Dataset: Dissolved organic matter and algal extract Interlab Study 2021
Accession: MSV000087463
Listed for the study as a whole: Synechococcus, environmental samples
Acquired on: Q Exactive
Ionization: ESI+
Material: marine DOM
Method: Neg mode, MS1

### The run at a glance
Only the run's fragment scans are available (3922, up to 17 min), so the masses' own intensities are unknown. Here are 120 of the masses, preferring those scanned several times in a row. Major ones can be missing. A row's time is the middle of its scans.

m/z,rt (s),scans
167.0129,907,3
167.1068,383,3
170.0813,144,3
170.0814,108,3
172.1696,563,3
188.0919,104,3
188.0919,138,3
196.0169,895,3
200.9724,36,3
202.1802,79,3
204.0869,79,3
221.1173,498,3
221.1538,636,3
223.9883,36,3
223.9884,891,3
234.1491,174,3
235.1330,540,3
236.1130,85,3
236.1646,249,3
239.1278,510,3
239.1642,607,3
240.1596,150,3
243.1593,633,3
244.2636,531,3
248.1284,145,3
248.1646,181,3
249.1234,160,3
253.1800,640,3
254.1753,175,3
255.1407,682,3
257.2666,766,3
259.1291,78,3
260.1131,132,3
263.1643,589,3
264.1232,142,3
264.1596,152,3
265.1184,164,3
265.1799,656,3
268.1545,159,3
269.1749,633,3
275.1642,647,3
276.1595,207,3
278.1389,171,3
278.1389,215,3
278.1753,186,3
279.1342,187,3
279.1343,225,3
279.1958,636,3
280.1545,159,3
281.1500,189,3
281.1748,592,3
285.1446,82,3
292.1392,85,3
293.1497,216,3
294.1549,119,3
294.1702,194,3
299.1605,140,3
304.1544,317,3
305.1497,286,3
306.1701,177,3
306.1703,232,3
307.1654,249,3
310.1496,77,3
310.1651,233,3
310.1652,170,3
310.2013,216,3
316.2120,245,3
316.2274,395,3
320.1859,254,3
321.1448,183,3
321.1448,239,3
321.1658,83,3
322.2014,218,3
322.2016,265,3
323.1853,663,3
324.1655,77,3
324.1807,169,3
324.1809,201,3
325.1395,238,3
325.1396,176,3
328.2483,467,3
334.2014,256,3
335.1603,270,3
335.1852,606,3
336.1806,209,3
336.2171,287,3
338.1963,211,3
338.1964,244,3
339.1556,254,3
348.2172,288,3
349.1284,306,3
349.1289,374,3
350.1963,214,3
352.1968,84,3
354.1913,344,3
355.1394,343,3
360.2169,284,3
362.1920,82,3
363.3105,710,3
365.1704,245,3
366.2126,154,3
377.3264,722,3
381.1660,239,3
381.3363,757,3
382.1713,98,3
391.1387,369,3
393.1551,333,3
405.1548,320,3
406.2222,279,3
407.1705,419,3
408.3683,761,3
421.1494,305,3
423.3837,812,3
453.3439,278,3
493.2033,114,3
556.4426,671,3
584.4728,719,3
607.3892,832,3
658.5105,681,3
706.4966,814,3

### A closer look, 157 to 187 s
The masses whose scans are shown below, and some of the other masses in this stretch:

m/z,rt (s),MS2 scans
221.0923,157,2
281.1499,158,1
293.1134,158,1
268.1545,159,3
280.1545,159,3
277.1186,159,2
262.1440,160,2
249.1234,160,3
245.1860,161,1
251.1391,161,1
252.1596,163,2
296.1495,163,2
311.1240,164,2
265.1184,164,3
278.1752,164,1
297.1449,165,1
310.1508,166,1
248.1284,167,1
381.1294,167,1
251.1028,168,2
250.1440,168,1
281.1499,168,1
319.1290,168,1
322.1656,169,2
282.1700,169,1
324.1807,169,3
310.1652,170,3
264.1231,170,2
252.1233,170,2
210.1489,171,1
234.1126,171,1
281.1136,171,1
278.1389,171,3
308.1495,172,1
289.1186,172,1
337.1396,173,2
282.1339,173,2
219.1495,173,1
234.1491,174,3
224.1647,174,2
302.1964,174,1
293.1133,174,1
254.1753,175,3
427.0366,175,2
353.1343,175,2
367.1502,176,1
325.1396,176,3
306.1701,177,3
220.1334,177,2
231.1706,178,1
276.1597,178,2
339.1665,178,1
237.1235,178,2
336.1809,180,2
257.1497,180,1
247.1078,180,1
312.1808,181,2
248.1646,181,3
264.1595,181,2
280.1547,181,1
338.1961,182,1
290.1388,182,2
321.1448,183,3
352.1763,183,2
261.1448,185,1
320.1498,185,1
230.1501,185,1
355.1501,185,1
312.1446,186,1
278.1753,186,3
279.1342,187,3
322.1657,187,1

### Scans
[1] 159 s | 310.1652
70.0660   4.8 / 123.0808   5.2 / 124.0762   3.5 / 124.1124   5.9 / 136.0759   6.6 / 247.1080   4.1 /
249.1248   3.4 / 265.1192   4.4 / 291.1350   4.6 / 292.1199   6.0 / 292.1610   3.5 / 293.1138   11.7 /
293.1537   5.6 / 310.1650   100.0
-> Tentative composition C16H24NO5+. This scan alone may not settle the call.
Peak assignments:
m/z 70.0660 C4H8N+
m/z 124.0762 C7H10NO+ (C9H14O4 lost)
m/z 124.1124 C8H14N+ (C8H10O5 lost)
m/z 136.0759 C8H10NO+ (C8H14O4 lost)
m/z 310.1650 C16H24NO5+ (precursor)

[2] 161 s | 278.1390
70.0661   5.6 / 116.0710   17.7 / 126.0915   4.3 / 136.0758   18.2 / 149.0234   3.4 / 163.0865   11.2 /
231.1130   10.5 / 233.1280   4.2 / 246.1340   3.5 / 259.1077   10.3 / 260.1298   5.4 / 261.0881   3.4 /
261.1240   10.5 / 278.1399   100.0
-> Tentative composition C15H20NO4+.
Peak assignments:
m/z 70.0661 C4H8N+
m/z 116.0710 C5H10NO2+ (C10H10O2 lost)
m/z 126.0915 C7H12NO+ (C8H8O3 lost)
m/z 136.0758 C8H10NO+ (C7H10O3 lost)
m/z 149.0234 C8H5O3+ (C7H15NO lost)
m/z 260.1298 C15H18NO3+ (H2O lost)
m/z 278.1399 C15H20NO4+ (precursor)

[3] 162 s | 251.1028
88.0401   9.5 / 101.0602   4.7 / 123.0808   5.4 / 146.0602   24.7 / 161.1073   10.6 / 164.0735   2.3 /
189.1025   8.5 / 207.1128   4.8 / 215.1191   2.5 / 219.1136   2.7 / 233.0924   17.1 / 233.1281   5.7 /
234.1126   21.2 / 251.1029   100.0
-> C12H15N2O4+; most likely C12H14N2O4 as [M+H]+. No structure assigned.
Peak assignments:
m/z 88.0401 C3H6NO2+ (C9H9NO2 lost)
m/z 101.0602 C5H9O2+ (C7H6N2O2 lost)
m/z 146.0602 C9H8NO+ (C3H7NO3 lost)
m/z 161.1073 C10H13N2+ (C2H2O4 lost)
m/z 189.1025 C11H13N2O+ (CH2O3 lost)
m/z 207.1128 C11H15N2O2+ (CO2 lost)
m/z 233.0924 C12H13N2O3+ (H2O lost)
m/z 251.1029 C12H15N2O4+ (precursor)

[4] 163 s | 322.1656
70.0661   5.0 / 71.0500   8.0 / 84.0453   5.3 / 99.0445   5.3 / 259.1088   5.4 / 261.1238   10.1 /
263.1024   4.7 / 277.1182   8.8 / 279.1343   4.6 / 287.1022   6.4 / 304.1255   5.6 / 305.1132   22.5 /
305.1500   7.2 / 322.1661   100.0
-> Tentative composition C17H24NO5+. This spectrum alone may not be enough to confirm it.
Peak assignments:
m/z 70.0661 C4H8N+
m/z 71.0500 C4H7O+
m/z 84.0453 C4H6NO+
m/z 99.0445 C5H7O2+
m/z 322.1661 C17H24NO5+ (precursor)

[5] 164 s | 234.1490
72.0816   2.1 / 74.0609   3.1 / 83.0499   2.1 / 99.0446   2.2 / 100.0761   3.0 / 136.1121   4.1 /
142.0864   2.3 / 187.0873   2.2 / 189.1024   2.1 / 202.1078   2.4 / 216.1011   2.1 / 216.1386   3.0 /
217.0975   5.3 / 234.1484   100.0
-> The ion is C14H20NO2+. This scan alone may not settle the call.
Peak assignments:
m/z 72.0816 C4H10N+ (C10H10O2 lost)
m/z 74.0609 C3H8NO+ (C11H12O lost)
m/z 83.0499 C5H7O+ (C9H13NO lost)
m/z 99.0446 C5H7O2+ (C9H13N lost)
m/z 100.0761 C5H10NO+ (C9H10O lost)
m/z 136.1121 C9H14N+ (C5H6O2 lost)
m/z 142.0864 C7H12NO2+ (C7H8 lost)
m/z 216.1386 C14H18NO+ (H2O lost)
m/z 234.1484 C14H20NO2+ (precursor)

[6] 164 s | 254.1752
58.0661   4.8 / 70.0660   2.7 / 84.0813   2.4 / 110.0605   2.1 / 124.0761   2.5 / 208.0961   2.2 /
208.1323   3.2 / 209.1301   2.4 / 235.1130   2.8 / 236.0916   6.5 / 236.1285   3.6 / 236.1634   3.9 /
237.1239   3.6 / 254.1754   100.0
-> Tentative composition C14H24NO3+.

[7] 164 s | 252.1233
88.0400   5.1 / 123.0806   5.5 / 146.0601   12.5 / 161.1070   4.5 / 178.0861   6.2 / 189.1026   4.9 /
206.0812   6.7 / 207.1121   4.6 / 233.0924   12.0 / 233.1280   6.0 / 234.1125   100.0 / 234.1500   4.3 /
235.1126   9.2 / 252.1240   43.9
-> C13H18NO4+; most likely C13H17NO4 as [M+H]+. No structure assigned.
Peak assignments:
m/z 88.0400 C3H6NO2+ (C10H12O2 lost)
m/z 146.0601 C9H8NO+ (C4H10O3 lost)
m/z 178.0861 C10H12NO2+ (C3H6O2 lost)
m/z 206.0812 C11H12NO3+ (C2H6O lost)
m/z 234.1125 C13H16NO3+ (H2O lost)
m/z 252.1240 C13H18NO4+ (precursor)

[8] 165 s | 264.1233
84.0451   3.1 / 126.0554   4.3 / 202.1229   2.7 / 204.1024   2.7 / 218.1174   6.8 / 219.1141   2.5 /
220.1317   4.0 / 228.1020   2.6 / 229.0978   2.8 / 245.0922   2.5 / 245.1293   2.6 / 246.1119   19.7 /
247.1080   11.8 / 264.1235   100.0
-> C14H18NO4+; most likely C14H17NO4 as [M+H]+. No structure assigned.

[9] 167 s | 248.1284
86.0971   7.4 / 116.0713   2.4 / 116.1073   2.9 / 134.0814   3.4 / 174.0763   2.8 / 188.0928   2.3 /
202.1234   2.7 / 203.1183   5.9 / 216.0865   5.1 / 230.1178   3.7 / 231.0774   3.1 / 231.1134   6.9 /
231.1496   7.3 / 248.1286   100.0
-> Tentative composition C14H18NO3+.
Peak assignments:
m/z 86.0971 C5H12N+ (C9H6O3 lost)
m/z 116.0713 C5H10NO2+ (C9H8O lost)
m/z 116.1073 C6H14NO+ (C8H4O2 lost)
m/z 134.0814 C5H12NO3+ (C9H6 lost)
m/z 202.1234 C13H16NO+ (CH2O2 lost)
m/z 230.1178 C14H16NO2+ (H2O lost)
m/z 248.1286 C14H18NO3+ (precursor)

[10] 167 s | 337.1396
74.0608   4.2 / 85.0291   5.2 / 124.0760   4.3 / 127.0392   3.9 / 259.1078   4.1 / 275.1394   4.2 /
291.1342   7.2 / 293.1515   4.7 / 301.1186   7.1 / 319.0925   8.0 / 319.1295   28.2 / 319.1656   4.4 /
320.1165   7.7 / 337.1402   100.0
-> C16H21N2O6+; most likely C16H20N2O6 as [M+H]+. No structure assigned.
Peak assignments:
m/z 74.0608 C3H8NO+
m/z 85.0291 C4H5O2+
m/z 124.0760 C7H10NO+
m/z 127.0392 C6H7O3+
m/z 259.1078 C14H15N2O3+ (C2H6O3 lost)
m/z 275.1394 C15H19N2O3+ (CH2O3 lost)
m/z 291.1342 C15H19N2O4+ (CH2O2 lost)
m/z 293.1515 C15H21N2O4+ (CO2 lost)
m/z 301.1186 C16H17N2O4+ (2 H2O lost)
m/z 319.1295 C16H19N2O5+ (H2O lost)
m/z 337.1402 C16H21N2O6+ (precursor)

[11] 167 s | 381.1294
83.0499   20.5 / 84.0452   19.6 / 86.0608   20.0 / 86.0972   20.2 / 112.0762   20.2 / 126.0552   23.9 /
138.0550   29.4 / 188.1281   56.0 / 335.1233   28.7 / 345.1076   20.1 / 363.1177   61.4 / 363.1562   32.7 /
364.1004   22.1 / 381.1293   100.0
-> Low-mass fragments fit 138.0550 C7H8NO2+, 126.0552 C6H8NO2+, 112.0762 C6H10NO+, 86.0972 C5H12N+, 86.0608 C4H8NO+, 84.0452 C4H6NO+, 83.0499 C5H7O+. Possible markers: 86.0972 (leucine or isoleucine immonium), 84.0452 (glutamate or glutamine fragment). No formula scored well. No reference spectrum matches.

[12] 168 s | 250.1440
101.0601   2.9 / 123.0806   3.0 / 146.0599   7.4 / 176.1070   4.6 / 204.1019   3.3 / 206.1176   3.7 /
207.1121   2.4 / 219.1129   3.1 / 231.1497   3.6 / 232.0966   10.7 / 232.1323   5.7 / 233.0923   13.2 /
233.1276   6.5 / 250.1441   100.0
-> The ion is C14H20NO3+.

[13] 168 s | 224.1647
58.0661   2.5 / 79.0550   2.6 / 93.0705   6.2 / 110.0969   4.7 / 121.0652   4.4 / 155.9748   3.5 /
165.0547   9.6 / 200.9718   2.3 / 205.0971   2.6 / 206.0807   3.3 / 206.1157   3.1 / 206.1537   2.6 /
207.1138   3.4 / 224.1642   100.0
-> Tentative composition C13H22NO2+.

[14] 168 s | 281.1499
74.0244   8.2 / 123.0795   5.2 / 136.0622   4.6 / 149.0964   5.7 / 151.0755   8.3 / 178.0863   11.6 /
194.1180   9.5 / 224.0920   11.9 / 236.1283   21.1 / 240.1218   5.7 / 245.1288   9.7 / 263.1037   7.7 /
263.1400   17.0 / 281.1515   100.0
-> Elutes with scan 8, and the two masses fit one molecule, C14H17NO4, as [M+H]+ there and [M+NH4]+ here. The ion is then C14H21N2O4+.
Peak assignments:
m/z 74.0244 C2H4NO2+
m/z 149.0964 C10H13O+ (C4H8N2O3 lost)
m/z 151.0755 C9H11O2+ (C5H10N2O2 lost)
m/z 178.0863 C10H12NO2+ (C4H9NO2 lost)
m/z 194.1180 C11H16NO2+ (C3H5NO2 lost)
m/z 224.0920 C11H14NO4+ (C3H7N lost)
m/z 236.1283 C13H18NO3+ (CH3NO lost)
m/z 245.1288 C14H17N2O2+ (2 H2O lost)
m/z 263.1400 C14H19N2O3+ (H2O lost)
m/z 281.1515 C14H21N2O4+ (precursor)

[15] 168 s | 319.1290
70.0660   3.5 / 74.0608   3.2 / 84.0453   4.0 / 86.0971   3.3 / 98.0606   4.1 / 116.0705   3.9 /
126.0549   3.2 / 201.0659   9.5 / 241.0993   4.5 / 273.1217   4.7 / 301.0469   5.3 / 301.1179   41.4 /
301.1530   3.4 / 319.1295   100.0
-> Tentative composition C16H19N2O5+.

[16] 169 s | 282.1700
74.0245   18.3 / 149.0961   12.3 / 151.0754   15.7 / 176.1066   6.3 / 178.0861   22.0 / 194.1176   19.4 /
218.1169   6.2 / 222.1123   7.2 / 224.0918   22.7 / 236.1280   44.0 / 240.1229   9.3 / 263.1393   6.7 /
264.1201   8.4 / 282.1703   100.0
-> The ion is C15H24NO4+.
Peak assignments:
m/z 74.0245 C2H4NO2+
m/z 149.0961 C10H13O+ (C5H11NO3 lost)
m/z 151.0754 C9H11O2+ (C6H13NO2 lost)
m/z 176.1066 C11H14NO+ (C4H10O3 lost)
m/z 178.0861 C10H12NO2+ (C5H12O2 lost)
m/z 194.1176 C11H16NO2+ (C4H8O2 lost)
m/z 222.1123 C12H16NO3+ (C3H8O lost)
m/z 224.0918 C11H14NO4+ (C4H10 lost)
m/z 236.1280 C13H18NO3+ (C2H6O lost)
m/z 240.1229 C12H18NO4+ (C3H6 lost)
m/z 282.1703 C15H24NO4+ (precursor)

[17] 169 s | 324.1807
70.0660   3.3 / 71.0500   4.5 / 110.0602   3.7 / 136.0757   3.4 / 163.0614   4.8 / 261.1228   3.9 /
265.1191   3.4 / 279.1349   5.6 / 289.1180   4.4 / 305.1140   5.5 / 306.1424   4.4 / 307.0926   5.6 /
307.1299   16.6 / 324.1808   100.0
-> Tentative composition C17H26NO5+.

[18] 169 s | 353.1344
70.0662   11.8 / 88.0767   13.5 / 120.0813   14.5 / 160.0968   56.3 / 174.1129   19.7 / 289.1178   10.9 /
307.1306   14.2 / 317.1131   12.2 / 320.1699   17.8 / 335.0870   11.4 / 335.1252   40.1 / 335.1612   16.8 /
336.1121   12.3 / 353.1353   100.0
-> The ion is C16H21N2O7+.
Peak assignments:
m/z 70.0662 C4H8N+
m/z 88.0767 C4H10NO+
m/z 120.0813 C8H10N+
m/z 160.0968 C7H14NO3+ (C9H7NO4 lost)
m/z 174.1129 C8H16NO3+ (C8H5NO4 lost)
m/z 307.1306 C15H19N2O5+ (CH2O2 lost)
m/z 317.1131 C16H17N2O5+ (2 H2O lost)
m/z 335.1252 C16H19N2O6+ (H2O lost)
m/z 353.1353 C16H21N2O7+ (precursor)

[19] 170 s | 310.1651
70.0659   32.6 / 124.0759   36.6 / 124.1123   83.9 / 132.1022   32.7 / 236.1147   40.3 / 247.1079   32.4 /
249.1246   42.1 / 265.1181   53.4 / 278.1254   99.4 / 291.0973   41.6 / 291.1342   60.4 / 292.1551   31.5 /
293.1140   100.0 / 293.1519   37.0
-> Tentative composition C16H24NO5+. This scan alone may not settle the call.

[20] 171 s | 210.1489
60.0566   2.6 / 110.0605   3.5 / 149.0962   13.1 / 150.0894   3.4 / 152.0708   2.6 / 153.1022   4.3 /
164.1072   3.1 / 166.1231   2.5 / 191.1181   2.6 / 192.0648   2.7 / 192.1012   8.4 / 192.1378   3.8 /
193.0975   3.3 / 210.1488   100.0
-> C12H20NO2+; most likely C12H19NO2 as [M+H]+. No structure assigned.
Peak assignments:
m/z 110.0605 C6H8NO+ (C6H12O lost)
m/z 149.0962 C10H13O+ (C2H7NO lost)
m/z 152.0708 C8H10NO2+ (C4H10 lost)
m/z 164.1072 C10H14NO+ (C2H6O lost)
m/z 166.1231 C10H16NO+ (C2H4O lost)
m/z 210.1488 C12H20NO2+ (precursor)

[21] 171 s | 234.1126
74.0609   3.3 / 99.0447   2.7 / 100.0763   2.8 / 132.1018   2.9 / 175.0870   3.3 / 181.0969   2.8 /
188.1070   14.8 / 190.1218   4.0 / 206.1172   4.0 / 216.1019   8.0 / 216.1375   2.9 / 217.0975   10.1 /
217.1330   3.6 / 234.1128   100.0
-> The ion is C13H16NO3+.
Peak assignments:
m/z 74.0609 C3H8NO+ (C10H8O2 lost)
m/z 99.0447 C5H7O2+ (C8H9NO lost)
m/z 100.0763 C5H10NO+ (C8H6O2 lost)
m/z 188.1070 C12H14NO+ (CH2O2 lost)
m/z 216.1019 C13H14NO2+ (H2O lost)
m/z 234.1128 C13H16NO3+ (precursor)

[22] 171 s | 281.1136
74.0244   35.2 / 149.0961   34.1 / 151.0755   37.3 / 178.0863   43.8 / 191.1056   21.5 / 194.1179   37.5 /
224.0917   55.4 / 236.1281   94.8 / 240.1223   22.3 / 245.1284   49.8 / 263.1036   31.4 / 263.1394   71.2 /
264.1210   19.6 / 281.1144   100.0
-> C13H17N2O5+; most likely C13H16N2O5 as [M+H]+. No structure assigned.

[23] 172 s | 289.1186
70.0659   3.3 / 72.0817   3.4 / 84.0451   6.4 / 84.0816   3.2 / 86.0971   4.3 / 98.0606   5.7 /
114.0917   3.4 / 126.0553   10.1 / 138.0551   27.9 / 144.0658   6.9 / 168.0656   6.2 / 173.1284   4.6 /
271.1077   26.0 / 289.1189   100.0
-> Tentative composition C15H17N2O4+.
Peak assignments:
m/z 70.0659 C4H8N+
m/z 72.0817 C4H10N+
m/z 84.0451 C4H6NO+
m/z 84.0816 C5H10N+
m/z 86.0971 C5H12N+
m/z 98.0606 C5H8NO+ (C10H9NO3 lost)
m/z 114.0917 C6H12NO+ (C9H5NO3 lost)
m/z 126.0553 C6H8NO2+ (C9H9NO2 lost)
m/z 138.0551 C7H8NO2+ (C8H9NO2 lost)
m/z 144.0658 C6H10NO3+ (C9H7NO lost)
m/z 168.0656 C8H10NO3+ (C7H7NO lost)
m/z 271.1077 C15H15N2O3+ (H2O lost)
m/z 289.1189 C15H17N2O4+ (precursor)

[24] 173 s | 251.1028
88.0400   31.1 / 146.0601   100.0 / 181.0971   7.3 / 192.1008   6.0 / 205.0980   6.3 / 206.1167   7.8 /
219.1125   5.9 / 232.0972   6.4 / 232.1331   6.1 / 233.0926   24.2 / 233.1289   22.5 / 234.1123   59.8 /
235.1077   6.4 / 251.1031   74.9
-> The ion is C12H15N2O4+.
Peak assignments:
m/z 88.0400 C3H6NO2+ (C9H9NO2 lost)
m/z 146.0601 C9H8NO+ (C3H7NO3 lost)
m/z 181.0971 C9H13N2O2+ (C3H2O2 lost)
m/z 205.0980 C11H13N2O2+ (CH2O2 lost)
m/z 233.0926 C12H13N2O3+ (H2O lost)
m/z 251.1031 C12H15N2O4+ (precursor)

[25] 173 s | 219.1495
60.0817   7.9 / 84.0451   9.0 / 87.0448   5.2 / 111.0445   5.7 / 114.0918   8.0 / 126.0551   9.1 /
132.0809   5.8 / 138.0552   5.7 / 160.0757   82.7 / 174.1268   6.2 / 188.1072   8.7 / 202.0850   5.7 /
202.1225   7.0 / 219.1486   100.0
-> C13H19N2O+; most likely C13H18N2O as [M+H]+. No structure assigned. Class: Indoles and derivatives.
Peak assignments:
m/z 60.0817 C3H10N+ (C10H9NO lost)
m/z 84.0451 C4H6NO+ (C9H13N lost)
m/z 114.0918 C6H12NO+ (C7H7N lost)
m/z 132.0809 C9H10N+ (C4H9NO lost)
m/z 160.0757 C10H10NO+ (C3H9N lost)
m/z 188.1072 C12H14NO+ (CH5N lost)
m/z 202.1225 C13H16NO+ (NH3 lost)
m/z 219.1486 C13H19N2O+ (precursor)

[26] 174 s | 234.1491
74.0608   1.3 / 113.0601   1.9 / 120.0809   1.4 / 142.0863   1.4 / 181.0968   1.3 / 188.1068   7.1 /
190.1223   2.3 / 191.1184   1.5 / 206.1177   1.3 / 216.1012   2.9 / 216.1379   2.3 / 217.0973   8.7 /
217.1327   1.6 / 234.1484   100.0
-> The ion is C14H20NO2+.
Peak assignments:
m/z 74.0608 C3H8NO+ (C11H12O lost)
m/z 113.0601 C6H9O2+ (C8H11N lost)
m/z 120.0809 C8H10N+ (C6H10O2 lost)
m/z 142.0863 C7H12NO2+ (C7H8 lost)
m/z 188.1068 C12H14NO+ (C2H6O lost)
m/z 190.1223 C12H16NO+ (C2H4O lost)
m/z 206.1177 C12H16NO2+ (C2H4 lost)
m/z 234.1484 C14H20NO2+ (precursor)

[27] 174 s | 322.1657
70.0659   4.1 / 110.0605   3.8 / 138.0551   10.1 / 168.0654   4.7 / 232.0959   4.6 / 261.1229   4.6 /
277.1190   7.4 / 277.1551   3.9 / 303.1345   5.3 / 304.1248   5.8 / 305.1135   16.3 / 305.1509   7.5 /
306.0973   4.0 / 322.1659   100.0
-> Tentative composition C17H24NO5+. This spectrum alone may not be enough to confirm it.

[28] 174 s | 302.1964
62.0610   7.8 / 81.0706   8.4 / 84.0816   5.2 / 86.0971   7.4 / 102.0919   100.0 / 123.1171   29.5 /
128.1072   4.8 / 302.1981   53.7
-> Tentatively CC1(C)CC(OC(=O)CCC(=O)O)CC(C)(C)N1CCO (C15H27NO5, [M+H]+).
Candidates for C15H27NO5 [M+H]+, with the chance of each:
0.62 CC1(C)CC(OC(=O)CCC(=O)O)CC(C)(C)N1CCO
0.05 CC1(C)CC(O)CC(C)(C)N1CCOC(=O)CCC(=O)O
0.04 CCON1C(C)(C)CC(OC(=O)CCC(=O)O)CC1(C)C
0.03 CC(O)N1C(C)(C)CC(OC(=O)CCC(=O)O)CC1(C)C
0.26 other
Peak assignments:
m/z 62.0610 C2H8NO+
m/z 81.0706 C6H9+
m/z 84.0816 C5H10N+
m/z 86.0971 C5H12N+
m/z 102.0919 C5H12NO+
m/z 123.1171 C9H15+ (C6H13NO5 lost)
m/z 128.1072 C7H14NO+ (C8H14O4 lost)
m/z 302.1981 C15H28NO5+ (precursor)

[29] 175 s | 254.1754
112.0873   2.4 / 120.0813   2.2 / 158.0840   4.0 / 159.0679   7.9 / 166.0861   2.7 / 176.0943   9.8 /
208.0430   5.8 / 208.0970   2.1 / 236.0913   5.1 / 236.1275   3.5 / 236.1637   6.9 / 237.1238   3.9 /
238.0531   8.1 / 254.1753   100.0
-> The ion is C14H24NO3+. This scan alone may not settle the call.

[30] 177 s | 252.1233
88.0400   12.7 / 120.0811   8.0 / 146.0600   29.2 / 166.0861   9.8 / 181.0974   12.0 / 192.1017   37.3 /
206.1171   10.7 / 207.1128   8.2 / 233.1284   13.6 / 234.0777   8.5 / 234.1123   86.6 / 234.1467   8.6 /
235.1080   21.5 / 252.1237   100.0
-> C13H18NO4+; most likely C13H17NO4 as [M+H]+. No structure assigned.
Peak assignments:
m/z 88.0400 C3H6NO2+ (C10H12O2 lost)
m/z 120.0811 C8H10N+ (C5H8O4 lost)
m/z 146.0600 C9H8NO+ (C4H10O3 lost)
m/z 166.0861 C9H12NO2+ (C4H6O2 lost)
m/z 192.1017 C11H14NO2+ (C2H4O2 lost)
m/z 234.1123 C13H16NO3+ (H2O lost)
m/z 252.1237 C13H18NO4+ (precursor)

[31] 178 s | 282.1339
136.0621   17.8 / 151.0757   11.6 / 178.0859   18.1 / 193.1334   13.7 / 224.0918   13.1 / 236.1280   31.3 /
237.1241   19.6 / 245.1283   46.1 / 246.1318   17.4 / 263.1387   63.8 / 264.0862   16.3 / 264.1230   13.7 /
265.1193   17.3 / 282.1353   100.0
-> The ion is C14H20NO5+. This ion alone may not settle the call.

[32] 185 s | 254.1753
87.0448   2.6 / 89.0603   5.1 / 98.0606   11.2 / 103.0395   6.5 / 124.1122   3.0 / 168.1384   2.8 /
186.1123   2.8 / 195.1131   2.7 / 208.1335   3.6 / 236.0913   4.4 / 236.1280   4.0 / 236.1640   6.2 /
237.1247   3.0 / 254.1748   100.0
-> The ion is C14H24NO3+.
Peak assignments:
m/z 87.0448 C4H7O2+ (C10H17NO lost)
m/z 98.0606 C5H8NO+ (C9H16O2 lost)
m/z 103.0395 C4H7O3+ (C10H17N lost)
m/z 124.1122 C8H14N+ (C6H10O3 lost)
m/z 168.1384 C10H18NO+ (C4H6O2 lost)
m/z 186.1123 C9H16NO3+ (C5H8 lost)
m/z 208.1335 C12H18NO2+ (C2H6O lost)
m/z 254.1748 C14H24NO3+ (precursor)

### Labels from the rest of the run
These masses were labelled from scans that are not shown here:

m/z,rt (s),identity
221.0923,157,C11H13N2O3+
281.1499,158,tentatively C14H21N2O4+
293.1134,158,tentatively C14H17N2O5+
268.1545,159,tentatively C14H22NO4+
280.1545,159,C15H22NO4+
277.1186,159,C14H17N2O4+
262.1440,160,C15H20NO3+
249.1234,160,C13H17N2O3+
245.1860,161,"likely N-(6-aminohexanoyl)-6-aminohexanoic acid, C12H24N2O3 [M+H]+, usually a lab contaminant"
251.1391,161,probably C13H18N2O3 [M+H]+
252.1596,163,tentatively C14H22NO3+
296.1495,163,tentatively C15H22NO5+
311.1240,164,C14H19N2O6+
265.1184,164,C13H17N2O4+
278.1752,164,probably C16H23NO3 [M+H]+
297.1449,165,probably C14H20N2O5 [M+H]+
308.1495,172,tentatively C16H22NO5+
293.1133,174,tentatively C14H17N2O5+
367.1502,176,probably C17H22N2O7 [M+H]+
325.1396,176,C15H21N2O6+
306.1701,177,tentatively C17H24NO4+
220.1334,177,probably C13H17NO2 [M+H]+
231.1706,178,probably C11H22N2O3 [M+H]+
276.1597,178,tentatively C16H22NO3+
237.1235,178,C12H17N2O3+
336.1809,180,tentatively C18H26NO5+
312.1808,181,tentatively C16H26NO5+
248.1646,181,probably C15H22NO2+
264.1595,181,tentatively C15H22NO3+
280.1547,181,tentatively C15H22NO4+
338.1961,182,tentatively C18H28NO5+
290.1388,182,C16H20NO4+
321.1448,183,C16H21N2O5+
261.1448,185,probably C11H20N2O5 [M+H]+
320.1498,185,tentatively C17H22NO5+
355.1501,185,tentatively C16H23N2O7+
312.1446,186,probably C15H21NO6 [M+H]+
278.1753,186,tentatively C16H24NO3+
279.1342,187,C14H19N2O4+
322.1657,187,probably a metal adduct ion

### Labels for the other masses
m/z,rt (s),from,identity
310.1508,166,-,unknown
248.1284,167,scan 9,tentatively C14H18NO3+
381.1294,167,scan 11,unknown
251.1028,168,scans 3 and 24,probably C12H14N2O4 [M+H]+
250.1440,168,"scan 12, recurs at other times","probably C14H20NO3+ (perhaps background, or a peak's tail)"
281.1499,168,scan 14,C14H21N2O4+
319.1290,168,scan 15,tentatively C16H19N2O5+
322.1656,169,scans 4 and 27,tentatively C17H24NO5+
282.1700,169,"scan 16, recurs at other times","C15H24NO4+ (perhaps background, or a peak's tail)"
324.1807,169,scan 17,tentatively C17H26NO5+
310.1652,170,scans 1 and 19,tentatively C16H24NO5+
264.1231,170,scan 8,probably C14H17NO4 [M+H]+
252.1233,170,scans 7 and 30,probably C13H17NO4 [M+H]+
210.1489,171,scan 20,probably C12H19NO2 [M+H]+
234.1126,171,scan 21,C13H16NO3+
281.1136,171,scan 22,probably C13H16N2O5 [M+H]+
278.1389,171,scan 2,tentatively C15H20NO4+
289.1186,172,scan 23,tentatively C15H17N2O4+
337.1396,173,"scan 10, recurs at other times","probably C16H20N2O6 [M+H]+ (perhaps background, or a peak's tail)"
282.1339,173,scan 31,probably C14H20NO5+
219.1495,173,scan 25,probably C13H18N2O [M+H]+
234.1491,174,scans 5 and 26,probably C14H20NO2+
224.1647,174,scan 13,tentatively C13H22NO2+
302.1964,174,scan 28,"tentatively CC1(C)CC(OC(=O)CCC(=O)O)CC(C)(C)N1CCO, C15H27NO5 [M+H]+, usually a lab contaminant"
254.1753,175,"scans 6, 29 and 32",tentatively C14H24NO3+
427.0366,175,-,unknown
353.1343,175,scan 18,C16H21N2O7+
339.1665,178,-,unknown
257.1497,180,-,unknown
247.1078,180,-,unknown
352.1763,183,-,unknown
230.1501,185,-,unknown